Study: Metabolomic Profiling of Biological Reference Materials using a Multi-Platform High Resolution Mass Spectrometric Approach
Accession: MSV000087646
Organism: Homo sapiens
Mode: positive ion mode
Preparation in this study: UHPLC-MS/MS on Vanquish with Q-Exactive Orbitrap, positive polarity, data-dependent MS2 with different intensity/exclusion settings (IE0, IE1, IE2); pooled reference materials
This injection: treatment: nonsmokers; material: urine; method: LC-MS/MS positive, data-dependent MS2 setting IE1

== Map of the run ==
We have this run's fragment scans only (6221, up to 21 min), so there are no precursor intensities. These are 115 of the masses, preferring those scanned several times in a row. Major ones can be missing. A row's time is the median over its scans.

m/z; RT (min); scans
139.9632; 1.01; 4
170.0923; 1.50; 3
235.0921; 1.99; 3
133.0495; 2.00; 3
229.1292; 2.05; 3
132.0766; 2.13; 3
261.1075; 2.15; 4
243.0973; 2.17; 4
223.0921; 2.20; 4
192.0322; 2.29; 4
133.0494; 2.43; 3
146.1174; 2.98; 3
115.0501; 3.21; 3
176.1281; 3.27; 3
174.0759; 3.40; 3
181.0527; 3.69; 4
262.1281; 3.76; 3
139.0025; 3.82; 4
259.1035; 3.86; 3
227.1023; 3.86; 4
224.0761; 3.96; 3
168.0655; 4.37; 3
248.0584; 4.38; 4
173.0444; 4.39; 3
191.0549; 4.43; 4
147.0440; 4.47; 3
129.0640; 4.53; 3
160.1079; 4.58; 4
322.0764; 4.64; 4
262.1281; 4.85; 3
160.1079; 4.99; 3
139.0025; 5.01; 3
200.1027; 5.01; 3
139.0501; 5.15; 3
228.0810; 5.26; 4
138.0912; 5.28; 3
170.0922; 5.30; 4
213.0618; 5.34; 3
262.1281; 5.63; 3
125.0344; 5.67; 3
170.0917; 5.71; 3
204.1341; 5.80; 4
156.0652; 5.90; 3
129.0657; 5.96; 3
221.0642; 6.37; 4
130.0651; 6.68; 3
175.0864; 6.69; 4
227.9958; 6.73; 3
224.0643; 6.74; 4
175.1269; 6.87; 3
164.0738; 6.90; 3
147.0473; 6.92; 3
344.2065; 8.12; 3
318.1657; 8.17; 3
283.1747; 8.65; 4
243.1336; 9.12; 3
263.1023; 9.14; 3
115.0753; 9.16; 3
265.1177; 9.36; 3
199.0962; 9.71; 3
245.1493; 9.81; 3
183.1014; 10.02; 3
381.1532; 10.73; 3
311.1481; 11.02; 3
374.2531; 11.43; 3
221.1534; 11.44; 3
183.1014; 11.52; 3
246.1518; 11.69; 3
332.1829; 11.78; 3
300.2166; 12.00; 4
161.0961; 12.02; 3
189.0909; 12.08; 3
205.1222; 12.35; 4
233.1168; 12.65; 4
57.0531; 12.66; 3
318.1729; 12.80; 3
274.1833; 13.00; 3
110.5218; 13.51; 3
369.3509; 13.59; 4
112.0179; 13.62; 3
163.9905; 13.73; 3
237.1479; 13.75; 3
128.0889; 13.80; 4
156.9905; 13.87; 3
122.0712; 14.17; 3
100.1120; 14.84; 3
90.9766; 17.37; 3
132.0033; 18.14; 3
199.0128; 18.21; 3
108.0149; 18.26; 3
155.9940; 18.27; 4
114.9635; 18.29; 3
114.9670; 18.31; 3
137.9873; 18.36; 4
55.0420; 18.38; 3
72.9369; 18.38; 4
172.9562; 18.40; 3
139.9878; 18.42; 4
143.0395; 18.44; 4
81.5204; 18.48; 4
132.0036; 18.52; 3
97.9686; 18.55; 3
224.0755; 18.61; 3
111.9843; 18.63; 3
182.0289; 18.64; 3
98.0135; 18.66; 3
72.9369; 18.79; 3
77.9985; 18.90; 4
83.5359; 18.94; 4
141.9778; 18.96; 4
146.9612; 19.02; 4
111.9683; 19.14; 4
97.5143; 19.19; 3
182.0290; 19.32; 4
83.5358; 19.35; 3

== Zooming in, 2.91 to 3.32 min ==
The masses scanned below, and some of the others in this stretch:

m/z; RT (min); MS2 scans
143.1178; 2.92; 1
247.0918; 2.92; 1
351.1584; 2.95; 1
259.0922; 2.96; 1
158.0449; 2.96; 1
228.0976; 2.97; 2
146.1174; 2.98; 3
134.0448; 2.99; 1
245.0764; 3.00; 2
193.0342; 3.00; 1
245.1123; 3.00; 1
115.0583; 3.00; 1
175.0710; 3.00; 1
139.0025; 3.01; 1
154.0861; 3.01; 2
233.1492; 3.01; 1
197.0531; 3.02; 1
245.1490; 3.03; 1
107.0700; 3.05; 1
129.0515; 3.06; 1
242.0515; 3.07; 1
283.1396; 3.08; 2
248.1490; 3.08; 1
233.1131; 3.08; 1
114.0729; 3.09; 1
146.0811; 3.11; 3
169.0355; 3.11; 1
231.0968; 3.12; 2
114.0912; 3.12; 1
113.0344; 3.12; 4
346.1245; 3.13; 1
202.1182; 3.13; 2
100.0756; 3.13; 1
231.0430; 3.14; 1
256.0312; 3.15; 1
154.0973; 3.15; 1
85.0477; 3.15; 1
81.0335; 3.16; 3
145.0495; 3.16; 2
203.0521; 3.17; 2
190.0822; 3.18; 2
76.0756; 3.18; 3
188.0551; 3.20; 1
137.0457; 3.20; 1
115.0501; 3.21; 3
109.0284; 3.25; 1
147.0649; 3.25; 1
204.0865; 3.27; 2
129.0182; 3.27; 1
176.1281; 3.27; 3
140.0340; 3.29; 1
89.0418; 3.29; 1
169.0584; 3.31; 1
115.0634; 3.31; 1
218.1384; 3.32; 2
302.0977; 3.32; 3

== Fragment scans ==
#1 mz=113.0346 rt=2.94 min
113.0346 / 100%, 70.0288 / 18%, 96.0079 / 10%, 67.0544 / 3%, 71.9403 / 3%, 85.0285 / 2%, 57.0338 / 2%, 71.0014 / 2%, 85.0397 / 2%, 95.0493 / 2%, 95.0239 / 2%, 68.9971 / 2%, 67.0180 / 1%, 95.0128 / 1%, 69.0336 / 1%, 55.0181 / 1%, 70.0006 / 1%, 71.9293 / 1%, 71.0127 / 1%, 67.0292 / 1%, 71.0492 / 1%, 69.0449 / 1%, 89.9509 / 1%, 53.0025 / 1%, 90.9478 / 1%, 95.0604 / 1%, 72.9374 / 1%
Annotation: Likely formula C4H4N2O2 ([M+H]+, ion C4H5N2O2+). Estimated probability 0.94.
Annotated peaks: 55.0181 C3H3O+ (loss of CH2N2O); 57.0338 C3H5O+ (loss of CN2O); 67.0292 C3H3N2+ (loss of CH2O2); 68.9971 C3HO2+ (loss of CH4N2); 70.0288 C3H4NO+ (loss of HNCO); 71.0127 C3H3O2+ (loss of CH2N2); 85.0397 C3H5N2O+ (loss of CO); 95.0239 C4H3N2O+ (loss of H2O); 96.0079 C4H2NO2+ (loss of NH3); 113.0346 precursor
Possible structures for C4H4N2O2 [M+H]+ (probability): 0.47 Uracil, O=c1cc[nH]c(=O)[nH]1; 0.53 not listed

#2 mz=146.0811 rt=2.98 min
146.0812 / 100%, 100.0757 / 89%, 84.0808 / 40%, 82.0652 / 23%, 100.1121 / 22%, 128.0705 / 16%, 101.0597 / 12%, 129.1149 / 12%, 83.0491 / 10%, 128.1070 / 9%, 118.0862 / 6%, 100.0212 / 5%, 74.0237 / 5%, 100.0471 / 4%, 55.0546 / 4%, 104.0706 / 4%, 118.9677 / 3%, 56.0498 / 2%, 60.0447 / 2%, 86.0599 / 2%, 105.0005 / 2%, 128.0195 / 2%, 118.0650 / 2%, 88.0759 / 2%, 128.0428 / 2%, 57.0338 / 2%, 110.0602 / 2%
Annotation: The ion is C6H12NO3+. Estimated probability 0.99.
Annotated peaks: 55.0546 C4H7+ (loss of C2H5NO3); 74.0237 C2H4NO2+ (loss of C4H8O); 82.0652 C5H8N+ (loss of CH2O2 + H2O); 83.0491 C5H7O+ (loss of CH5NO2); 84.0808 C5H10N+ (loss of CH2O3); 100.0757 C5H10NO+ (loss of CH2O2); 101.0597 C5H9O2+ (loss of CH3NO); 104.0706 C4H10NO2+ (loss of C2H2O); 118.0862 C5H12NO2+ (loss of CO); 128.0705 C6H10NO2+ (loss of H2O); 146.0812 precursor

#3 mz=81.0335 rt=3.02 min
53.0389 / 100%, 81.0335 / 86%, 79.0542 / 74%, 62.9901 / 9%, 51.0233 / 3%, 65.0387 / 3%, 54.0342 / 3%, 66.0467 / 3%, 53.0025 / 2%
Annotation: The ion is C5H5O+. Estimated probability 0.97.
Annotated peaks: 53.0389 C4H5+ (loss of CO); 81.0335 precursor

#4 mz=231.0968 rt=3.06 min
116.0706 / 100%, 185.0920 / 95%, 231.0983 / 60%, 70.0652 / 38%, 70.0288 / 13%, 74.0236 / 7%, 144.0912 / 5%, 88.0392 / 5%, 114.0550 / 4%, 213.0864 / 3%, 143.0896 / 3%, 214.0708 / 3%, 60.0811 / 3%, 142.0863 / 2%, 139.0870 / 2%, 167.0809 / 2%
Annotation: Likely formula C9H14N2O5 ([M+H]+, ion C9H15N2O5+). Estimated probability 0.99. Class: Carboxylic acids and derivatives.
Annotated peaks: 70.0288 C3H4NO+; 70.0652 C4H8N+; 74.0236 C2H4NO2+; 88.0392 C3H6NO2+; 116.0706 C5H10NO2+; 185.0920 C8H13N2O3+ (loss of CH2O2); 231.0983 precursor
Possible structures for C9H14N2O5 [M+H]+ (probability): 0.16 Aspartyl-proline, NC(CC(=O)O)C(=O)N1CCCC1C(=O)O; 0.11 NC(CC(=O)N1CCCC1C(=O)O)C(=O)O (in silico); 0.73 not listed

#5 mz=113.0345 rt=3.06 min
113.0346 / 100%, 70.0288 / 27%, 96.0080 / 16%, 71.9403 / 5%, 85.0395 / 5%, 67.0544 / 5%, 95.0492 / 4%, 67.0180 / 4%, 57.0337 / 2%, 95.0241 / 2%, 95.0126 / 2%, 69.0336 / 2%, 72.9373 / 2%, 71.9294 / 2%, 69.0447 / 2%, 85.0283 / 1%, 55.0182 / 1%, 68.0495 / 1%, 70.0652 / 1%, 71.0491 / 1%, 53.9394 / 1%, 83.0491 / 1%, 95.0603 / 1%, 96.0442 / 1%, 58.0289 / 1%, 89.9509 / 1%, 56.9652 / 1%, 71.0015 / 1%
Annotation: Tentative: Uracil (C4H4N2O2, [M+H]+), O=c1cc[nH]c(=O)[nH]1, or a close isomer. Class: Organoheterocyclic compounds / Diazines.
Annotated peaks: 69.0447 C3H5N2+ (loss of CO2); 70.0288 C3H4NO+ (loss of HNCO); 95.0241 C4H3N2O+ (loss of H2O); 96.0080 C4H2NO2+ (loss of NH3); 113.0346 precursor

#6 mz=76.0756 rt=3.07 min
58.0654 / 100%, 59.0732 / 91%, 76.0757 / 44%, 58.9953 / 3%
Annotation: [M+H]+ of C3H9NO; best candidate, uncertain: Trimethylamine N-oxide, C[N+](C)(C)[O-]. Estimated probability 0.54. Class: Organonitrogen compounds.
Annotated peaks: 58.0654 C3H8N+ (loss of H2O); 76.0757 precursor
Possible structures for C3H9NO [M+H]+ (probability): 0.54 Trimethylamine N-oxide, C[N+](C)(C)[O-]; 0.46 not listed

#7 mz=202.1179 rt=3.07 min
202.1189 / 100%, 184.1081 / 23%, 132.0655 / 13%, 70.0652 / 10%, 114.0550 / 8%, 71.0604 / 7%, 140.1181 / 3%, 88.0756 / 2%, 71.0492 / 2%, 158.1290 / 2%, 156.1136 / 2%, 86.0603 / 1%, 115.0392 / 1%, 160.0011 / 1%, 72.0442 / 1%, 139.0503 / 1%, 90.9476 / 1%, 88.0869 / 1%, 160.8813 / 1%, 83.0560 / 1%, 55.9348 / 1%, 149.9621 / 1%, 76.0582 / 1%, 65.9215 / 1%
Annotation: Likely formula C8H15N3O3 ([M+H]+, ion C8H16N3O3+). Estimated probability 0.74.
Annotated peaks: 70.0652 C4H8N+; 71.0492 C4H7O+; 71.0604 C3H7N2+; 72.0442 C3H6NO+; 86.0603 C4H8NO+; 88.0756 C4H10NO+; 88.0869 C3H10N3+; 114.0550 C5H8NO2+ (loss of C3H8N2O); 115.0392 C5H7O3+ (loss of C3H9N3); 132.0655 C5H10NO3+ (loss of C3H6N2); 139.0503 C6H7N2O2+; 140.1181 C7H14N3+ (loss of CH2O3); 156.1136 C7H14N3O+ (loss of CH2O2); 158.1290 C7H16N3O+ (loss of CO2); 184.1081 C8H14N3O2+ (loss of H2O); 202.1189 precursor
Possible structures for C8H15N3O3 [M+H]+ (probability): 0.20 2-Oxo-5-(3,3-dimethylguanidine-1-yl)pentanoic acid, CN(C)C(N)=NCCCC(=O)C(=O)O; 0.09 5-(3,3'-dimethylguanidino)-2-oxopentanoate, CN=C(NC)NCCCC(=O)C(=O)O; 0.71 not listed

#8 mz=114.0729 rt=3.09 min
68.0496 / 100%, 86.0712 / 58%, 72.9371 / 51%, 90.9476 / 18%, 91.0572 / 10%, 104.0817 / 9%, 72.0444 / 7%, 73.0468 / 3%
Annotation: No annotation.

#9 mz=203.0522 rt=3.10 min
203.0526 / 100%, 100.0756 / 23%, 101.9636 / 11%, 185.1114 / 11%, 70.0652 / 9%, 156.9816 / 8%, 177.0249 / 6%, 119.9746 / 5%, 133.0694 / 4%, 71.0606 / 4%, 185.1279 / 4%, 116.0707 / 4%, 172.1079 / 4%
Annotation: Low-mass fragments fit 71.0606 C3H7N2+.

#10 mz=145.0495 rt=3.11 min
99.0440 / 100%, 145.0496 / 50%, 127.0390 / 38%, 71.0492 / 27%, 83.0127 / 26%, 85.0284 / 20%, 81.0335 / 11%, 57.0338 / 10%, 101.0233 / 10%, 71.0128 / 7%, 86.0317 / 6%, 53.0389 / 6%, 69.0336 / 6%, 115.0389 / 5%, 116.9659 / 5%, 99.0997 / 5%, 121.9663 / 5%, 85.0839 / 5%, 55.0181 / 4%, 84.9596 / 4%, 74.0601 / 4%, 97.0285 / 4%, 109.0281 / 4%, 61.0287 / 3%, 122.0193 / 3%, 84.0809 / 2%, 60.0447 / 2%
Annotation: Level 3: related to the [M+H-H2O]+ ion of Monomethyl glutaric acid, COC(=O)CCCC(=O)O, with +O (+15.9949 Da). That gives C6H9O4+. The formula is firmer than the structure.
Annotated peaks: 53.0389 C4H5+ (loss of C2H4O4); 55.0181 C3H3O+ (loss of C3H6O3); 57.0338 C3H5O+ (loss of C3H4O3); 61.0287 C2H5O2+ (loss of C4H4O2); 69.0336 C4H5O+ (loss of C2H4O3); 71.0128 C3H3O2+ (loss of C3H6O2); 71.0492 C4H7O+ (loss of C2H2O3); 81.0335 C5H5O+ (loss of CH2O2 + H2O); 85.0284 C4H5O2+ (loss of C2H4O2); 97.0285 C5H5O2+ (loss of CH4O2); 99.0440 C5H7O2+ (loss of CH2O2); 101.0233 C4H5O3+ (loss of C2H4O); 115.0389 C5H7O3+ (loss of CH2O); 127.0390 C6H7O3+ (loss of H2O); 145.0496 precursor

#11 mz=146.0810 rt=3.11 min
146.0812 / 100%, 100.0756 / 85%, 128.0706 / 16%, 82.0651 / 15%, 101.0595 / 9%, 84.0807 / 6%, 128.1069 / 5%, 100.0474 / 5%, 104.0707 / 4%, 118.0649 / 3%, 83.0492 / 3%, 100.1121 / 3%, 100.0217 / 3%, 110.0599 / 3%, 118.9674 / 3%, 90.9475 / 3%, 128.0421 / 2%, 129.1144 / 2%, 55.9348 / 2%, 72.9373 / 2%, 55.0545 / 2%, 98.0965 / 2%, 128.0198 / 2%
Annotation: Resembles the [M+H]+ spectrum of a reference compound (CC(O)CNC1(C(=O)O)CCCC1, m/z 188.1281); the precursor differs by -C3H6. Formula C6H11NO3, [M+H]+. The formula is firmer than the structure.
Annotated peaks: 82.0651 C5H8N+ (loss of CH2O2 + H2O); 83.0492 C5H7O+ (loss of CH5NO2); 84.0807 C5H10N+ (loss of CH2O3); 100.0756 C5H10NO+ (loss of CH2O2); 110.0599 C6H8NO+ (loss of 2 H2O); 128.0706 C6H10NO2+ (loss of H2O); 146.0812 precursor

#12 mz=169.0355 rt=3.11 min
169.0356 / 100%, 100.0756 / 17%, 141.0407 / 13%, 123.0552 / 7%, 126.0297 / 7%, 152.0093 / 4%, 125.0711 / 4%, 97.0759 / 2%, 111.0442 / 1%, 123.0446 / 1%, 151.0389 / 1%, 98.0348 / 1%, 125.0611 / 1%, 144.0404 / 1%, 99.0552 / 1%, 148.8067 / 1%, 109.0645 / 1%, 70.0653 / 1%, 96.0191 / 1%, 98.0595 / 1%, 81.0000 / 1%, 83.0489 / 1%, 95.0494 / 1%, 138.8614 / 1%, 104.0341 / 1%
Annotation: The ion is C5H5N4O3+.

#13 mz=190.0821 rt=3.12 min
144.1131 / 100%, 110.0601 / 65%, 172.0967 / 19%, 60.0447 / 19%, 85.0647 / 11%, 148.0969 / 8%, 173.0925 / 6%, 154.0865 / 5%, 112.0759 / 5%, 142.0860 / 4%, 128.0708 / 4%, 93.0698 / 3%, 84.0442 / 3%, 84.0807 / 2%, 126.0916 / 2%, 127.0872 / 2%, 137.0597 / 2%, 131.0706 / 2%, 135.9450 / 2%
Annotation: Low-mass fragments fit 154.0865 C8H12NO2+, 110.0601 C6H8NO+, 85.0647 C5H9O+, 60.0447 C2H6NO+.

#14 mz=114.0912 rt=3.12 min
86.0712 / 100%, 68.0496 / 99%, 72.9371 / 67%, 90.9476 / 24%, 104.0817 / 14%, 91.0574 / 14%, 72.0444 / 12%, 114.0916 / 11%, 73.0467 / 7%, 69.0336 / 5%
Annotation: Best ion formula, uncertain: C6H12NO+.

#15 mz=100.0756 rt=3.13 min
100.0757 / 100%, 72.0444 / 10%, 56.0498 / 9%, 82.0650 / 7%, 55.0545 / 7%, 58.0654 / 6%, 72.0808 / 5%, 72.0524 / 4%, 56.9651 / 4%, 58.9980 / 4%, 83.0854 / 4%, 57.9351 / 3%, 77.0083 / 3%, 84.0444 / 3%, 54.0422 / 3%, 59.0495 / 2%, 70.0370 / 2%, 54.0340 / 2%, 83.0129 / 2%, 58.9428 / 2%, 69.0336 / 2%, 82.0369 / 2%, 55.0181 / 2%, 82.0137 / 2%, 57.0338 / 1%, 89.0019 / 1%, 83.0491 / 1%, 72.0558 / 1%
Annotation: The ion is C5H10NO+. Estimated probability 1.00.
Annotated peaks: 54.0340 C3H4N+ (loss of C2H6O); 55.0181 C3H3O+ (loss of C2H7N); 55.0545 C4H7+ (loss of CH3NO); 56.0498 C3H6N+ (loss of C2H4O); 57.0338 C3H5O+ (loss of C2H5N); 58.0654 C3H8N+ (loss of C2H2O); 59.0495 C3H7O+ (loss of C2H3N); 69.0336 C4H5O+ (loss of CH5N); 72.0444 C3H6NO+ (loss of C2H4); 72.0808 C4H10N+ (loss of CO); 82.0650 C5H8N+ (loss of H2O); 83.0491 C5H7O+ (loss of NH3); 84.0444 C4H6NO+ (loss of CH4); 100.0757 precursor
Possible structures for C5H11NO2 [M+H-H2O]+ (probability): 0.26 5-aminopentanoate, NCCCCC(=O)O; 0.74 not listed

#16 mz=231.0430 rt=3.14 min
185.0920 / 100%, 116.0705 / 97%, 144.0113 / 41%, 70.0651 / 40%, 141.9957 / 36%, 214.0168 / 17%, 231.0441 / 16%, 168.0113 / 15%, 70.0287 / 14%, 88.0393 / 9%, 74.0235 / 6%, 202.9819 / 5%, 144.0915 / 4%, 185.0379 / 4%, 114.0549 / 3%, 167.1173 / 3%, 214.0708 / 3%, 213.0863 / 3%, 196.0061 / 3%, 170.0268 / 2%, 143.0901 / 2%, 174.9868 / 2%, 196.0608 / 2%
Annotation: Likely formula C8H10N2O4S ([M+H]+, ion C8H11N2O4S+). Estimated probability 0.96. Class: Carboxylic acids and derivatives.
Annotated peaks: 70.0287 C3H4NO+; 70.0651 C4H8N+; 74.0235 C2H4NO2+; 88.0393 C3H6NO2+; 116.0705 C5H10NO2+; 141.9957 C5H4NO2S+ (loss of C3H7NO2); 144.0113 C5H6NO2S+ (loss of C3H5NO2); 168.0113 C7H6NO2S+ (loss of CH5NO2); 214.0168 C8H8NO4S+ (loss of NH3); 231.0441 precursor

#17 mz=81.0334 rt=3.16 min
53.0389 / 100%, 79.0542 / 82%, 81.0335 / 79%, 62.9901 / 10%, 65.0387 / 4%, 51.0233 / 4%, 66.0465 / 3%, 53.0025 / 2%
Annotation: The ion is C5H5O+. Estimated probability 0.97.
Annotated peaks: 53.0389 C4H5+ (loss of CO); 81.0335 precursor

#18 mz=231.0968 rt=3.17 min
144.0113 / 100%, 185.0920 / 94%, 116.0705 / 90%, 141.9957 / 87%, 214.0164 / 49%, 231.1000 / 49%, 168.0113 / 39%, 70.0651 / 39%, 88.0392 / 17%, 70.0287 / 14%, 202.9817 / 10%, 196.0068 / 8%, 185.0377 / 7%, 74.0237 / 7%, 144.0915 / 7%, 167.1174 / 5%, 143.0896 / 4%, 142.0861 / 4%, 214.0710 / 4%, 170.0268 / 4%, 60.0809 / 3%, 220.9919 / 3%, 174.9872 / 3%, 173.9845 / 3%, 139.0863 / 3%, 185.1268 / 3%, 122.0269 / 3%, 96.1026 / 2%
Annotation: Likely formula C9H14N2O5 ([M+H]+, ion C9H15N2O5+).

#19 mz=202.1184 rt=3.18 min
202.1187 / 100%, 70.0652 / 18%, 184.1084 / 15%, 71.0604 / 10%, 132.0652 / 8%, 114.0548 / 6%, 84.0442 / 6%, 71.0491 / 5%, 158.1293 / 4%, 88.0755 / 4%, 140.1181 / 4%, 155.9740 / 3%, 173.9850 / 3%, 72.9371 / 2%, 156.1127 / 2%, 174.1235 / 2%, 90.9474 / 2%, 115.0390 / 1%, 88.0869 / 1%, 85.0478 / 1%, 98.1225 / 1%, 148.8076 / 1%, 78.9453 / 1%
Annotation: Likely formula C8H15N3O3 ([M+H]+, ion C8H16N3O3+). Estimated probability 0.74.
Annotated peaks: 70.0652 C4H8N+; 71.0491 C4H7O+; 71.0604 C3H7N2+; 84.0442 C4H6NO+; 88.0755 C4H10NO+; 88.0869 C3H10N3+; 114.0548 C5H8NO2+ (loss of C3H8N2O); 115.0390 C5H7O3+ (loss of C3H9N3); 132.0652 C5H10NO3+ (loss of C3H6N2); 140.1181 C7H14N3+ (loss of CH2O3); 156.1127 C7H14N3O+ (loss of CH2O2); 158.1293 C7H16N3O+ (loss of CO2); 174.1235 C7H16N3O2+ (loss of CO); 184.1084 C8H14N3O2+ (loss of H2O); 202.1187 precursor
Possible structures for C8H15N3O3 [M+H]+ (probability): 0.20 2-Oxo-5-(3,3-dimethylguanidine-1-yl)pentanoic acid, CN(C)C(N)=NCCCC(=O)C(=O)O; 0.09 5-(3,3'-dimethylguanidino)-2-oxopentanoate, CN=C(NC)NCCCC(=O)C(=O)O; 0.71 not listed

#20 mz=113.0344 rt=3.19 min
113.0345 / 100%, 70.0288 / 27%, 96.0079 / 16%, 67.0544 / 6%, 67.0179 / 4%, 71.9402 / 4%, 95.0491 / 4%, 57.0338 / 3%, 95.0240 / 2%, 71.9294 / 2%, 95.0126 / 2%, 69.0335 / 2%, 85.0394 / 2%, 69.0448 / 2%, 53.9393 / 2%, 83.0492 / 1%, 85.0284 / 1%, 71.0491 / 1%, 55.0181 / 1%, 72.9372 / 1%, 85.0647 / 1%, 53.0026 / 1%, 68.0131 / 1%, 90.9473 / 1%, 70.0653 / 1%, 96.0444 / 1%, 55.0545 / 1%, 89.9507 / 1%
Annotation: C4H4N2O2, [M+H]+: Uracil or an isomer (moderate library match). O=c1cc[nH]c(=O)[nH]1. Compound class: Organoheterocyclic compounds > Diazines.
Annotated peaks: 68.0131 C3H2NO+ (loss of CH3NO); 69.0448 C3H5N2+ (loss of CO2); 70.0288 C3H4NO+ (loss of HNCO); 95.0240 C4H3N2O+ (loss of H2O); 96.0079 C4H2NO2+ (loss of NH3); 113.0345 precursor

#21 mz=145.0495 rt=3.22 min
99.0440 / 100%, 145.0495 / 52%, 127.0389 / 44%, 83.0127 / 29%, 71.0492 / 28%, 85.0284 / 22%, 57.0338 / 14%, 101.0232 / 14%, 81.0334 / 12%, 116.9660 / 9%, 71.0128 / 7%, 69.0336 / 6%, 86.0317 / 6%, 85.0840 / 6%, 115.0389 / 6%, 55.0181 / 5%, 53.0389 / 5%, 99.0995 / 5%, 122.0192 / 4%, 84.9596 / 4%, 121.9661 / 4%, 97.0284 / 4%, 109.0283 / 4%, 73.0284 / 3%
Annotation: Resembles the [M+H-H2O]+ spectrum of Monomethyl glutaric acid (COC(=O)CCCC(=O)O, m/z 129.0546); the precursor differs by +O. Ion formula C6H9O4+. Treat the relationship as a lead only.
Annotated peaks: 53.0389 C4H5+ (loss of C2H4O4); 55.0181 C3H3O+ (loss of C3H6O3); 57.0338 C3H5O+ (loss of C3H4O3); 69.0336 C4H5O+ (loss of C2H4O3); 71.0128 C3H3O2+ (loss of C3H6O2); 71.0492 C4H7O+ (loss of C2H2O3); 73.0284 C3H5O2+ (loss of C3H4O2); 81.0334 C5H5O+ (loss of CH2O2 + H2O); 85.0284 C4H5O2+ (loss of C2H4O2); 97.0284 C5H5O2+ (loss of CH4O2); 99.0440 C5H7O2+ (loss of CH2O2); 101.0232 C4H5O3+ (loss of C2H4O); 115.0389 C5H7O3+ (loss of CH2O); 127.0389 C6H7O3+ (loss of H2O); 145.0495 precursor

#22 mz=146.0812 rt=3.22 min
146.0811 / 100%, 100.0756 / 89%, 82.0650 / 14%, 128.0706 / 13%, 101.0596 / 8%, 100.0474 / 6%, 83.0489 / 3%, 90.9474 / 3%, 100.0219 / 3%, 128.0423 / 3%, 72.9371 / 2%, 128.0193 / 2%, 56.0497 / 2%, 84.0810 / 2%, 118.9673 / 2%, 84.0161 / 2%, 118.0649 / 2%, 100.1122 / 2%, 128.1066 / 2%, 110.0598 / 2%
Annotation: The ion is C6H12NO3+. Estimated probability 1.00. Class: Carboxylic acids and derivatives.
Annotated peaks: 82.0650 C5H8N+ (loss of CH2O2 + H2O); 100.0756 C5H10NO+ (loss of CH2O2); 101.0596 C5H9O2+ (loss of CH3NO); 128.0706 C6H10NO2+ (loss of H2O); 146.0811 precursor

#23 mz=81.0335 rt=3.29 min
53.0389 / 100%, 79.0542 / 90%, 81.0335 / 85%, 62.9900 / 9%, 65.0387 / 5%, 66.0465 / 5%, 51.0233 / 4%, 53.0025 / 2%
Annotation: The ion is C5H5O+. May be an in-source fragment. Estimated probability 0.97.
Annotated peaks: 51.0233 C4H3+ (loss of CH2O); 53.0389 C4H5+ (loss of CO); 81.0335 precursor

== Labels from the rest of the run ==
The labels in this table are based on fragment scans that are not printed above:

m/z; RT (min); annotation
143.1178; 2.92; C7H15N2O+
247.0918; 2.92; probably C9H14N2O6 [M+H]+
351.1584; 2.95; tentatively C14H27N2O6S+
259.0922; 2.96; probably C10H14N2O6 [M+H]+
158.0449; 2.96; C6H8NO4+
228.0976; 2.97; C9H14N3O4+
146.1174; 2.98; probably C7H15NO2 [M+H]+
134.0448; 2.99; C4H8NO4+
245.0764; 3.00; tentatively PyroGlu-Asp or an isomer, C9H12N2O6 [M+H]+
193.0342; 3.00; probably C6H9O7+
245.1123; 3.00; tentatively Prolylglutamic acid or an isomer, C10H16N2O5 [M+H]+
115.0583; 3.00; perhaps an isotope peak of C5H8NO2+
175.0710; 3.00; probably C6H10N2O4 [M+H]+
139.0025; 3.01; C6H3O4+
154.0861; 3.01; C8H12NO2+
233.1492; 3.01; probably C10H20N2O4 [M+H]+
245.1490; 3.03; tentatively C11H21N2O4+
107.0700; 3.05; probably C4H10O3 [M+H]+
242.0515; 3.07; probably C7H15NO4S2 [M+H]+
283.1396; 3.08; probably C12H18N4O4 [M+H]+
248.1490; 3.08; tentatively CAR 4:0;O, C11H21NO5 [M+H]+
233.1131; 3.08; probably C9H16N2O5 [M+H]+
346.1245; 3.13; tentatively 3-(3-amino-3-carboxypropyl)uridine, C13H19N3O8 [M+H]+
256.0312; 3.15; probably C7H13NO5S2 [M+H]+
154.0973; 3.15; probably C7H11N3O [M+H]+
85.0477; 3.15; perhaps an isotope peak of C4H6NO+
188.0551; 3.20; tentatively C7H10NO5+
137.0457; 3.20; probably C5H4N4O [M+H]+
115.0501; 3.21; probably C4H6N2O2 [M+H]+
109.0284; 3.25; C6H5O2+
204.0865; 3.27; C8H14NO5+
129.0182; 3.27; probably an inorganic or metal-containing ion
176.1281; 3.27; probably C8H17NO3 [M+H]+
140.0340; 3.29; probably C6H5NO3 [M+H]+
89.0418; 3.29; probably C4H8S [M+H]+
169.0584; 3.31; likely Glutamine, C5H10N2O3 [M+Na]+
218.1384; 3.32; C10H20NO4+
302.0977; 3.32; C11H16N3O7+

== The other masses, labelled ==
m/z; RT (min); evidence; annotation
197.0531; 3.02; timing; probably [M+Na]+ of the molecule that gives 175.0710 (C6H10N2O4)
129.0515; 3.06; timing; probably [M+Na]+ of the molecule that gives 107.0700 (C4H10O3)
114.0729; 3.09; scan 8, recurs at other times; unlabelled (perhaps background, or a peak's tail)
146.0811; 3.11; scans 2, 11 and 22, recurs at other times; probably C6H11NO3 [M+H]+ (perhaps background, or a peak's tail)
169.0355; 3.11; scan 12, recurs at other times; probably C5H5N4O3+ (perhaps background, or a peak's tail)
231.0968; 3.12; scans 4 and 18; probably C9H14N2O5 [M+H]+
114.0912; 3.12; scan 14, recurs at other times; tentatively C6H12NO+ (perhaps background, or a peak's tail)
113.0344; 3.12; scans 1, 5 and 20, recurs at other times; tentatively Uracil or an isomer, C4H4N2O2 [M+H]+ (perhaps background, or a peak's tail)
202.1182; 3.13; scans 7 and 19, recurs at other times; probably C8H15N3O3 [M+H]+ (perhaps background, or a peak's tail)
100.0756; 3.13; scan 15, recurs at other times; C5H10NO+ (perhaps background, or a peak's tail)
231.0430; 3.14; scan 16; probably C8H10N2O4S [M+H]+
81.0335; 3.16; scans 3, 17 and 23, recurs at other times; C5H5O+ (perhaps background, or a peak's tail)
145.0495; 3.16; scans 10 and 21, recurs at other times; C6H9O4+ (perhaps background, or a peak's tail)
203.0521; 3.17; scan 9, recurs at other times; unlabelled (perhaps background, or a peak's tail)
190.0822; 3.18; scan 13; unlabelled
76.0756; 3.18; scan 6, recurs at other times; tentatively Trimethylamine N-oxide, C3H9NO [M+H]+ (perhaps background, or a peak's tail)
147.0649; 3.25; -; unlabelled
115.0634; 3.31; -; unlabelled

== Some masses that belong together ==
- At 3.00 min, 2 masses probably come from one molecule, C6H10N2O4: 175.0710 [M+H]+ and 197.0531 [M+Na]+.
- At 3.05 min, 2 masses probably come from one molecule, C4H10O3: 107.0700 [M+H]+ and 129.0515 [M+Na]+.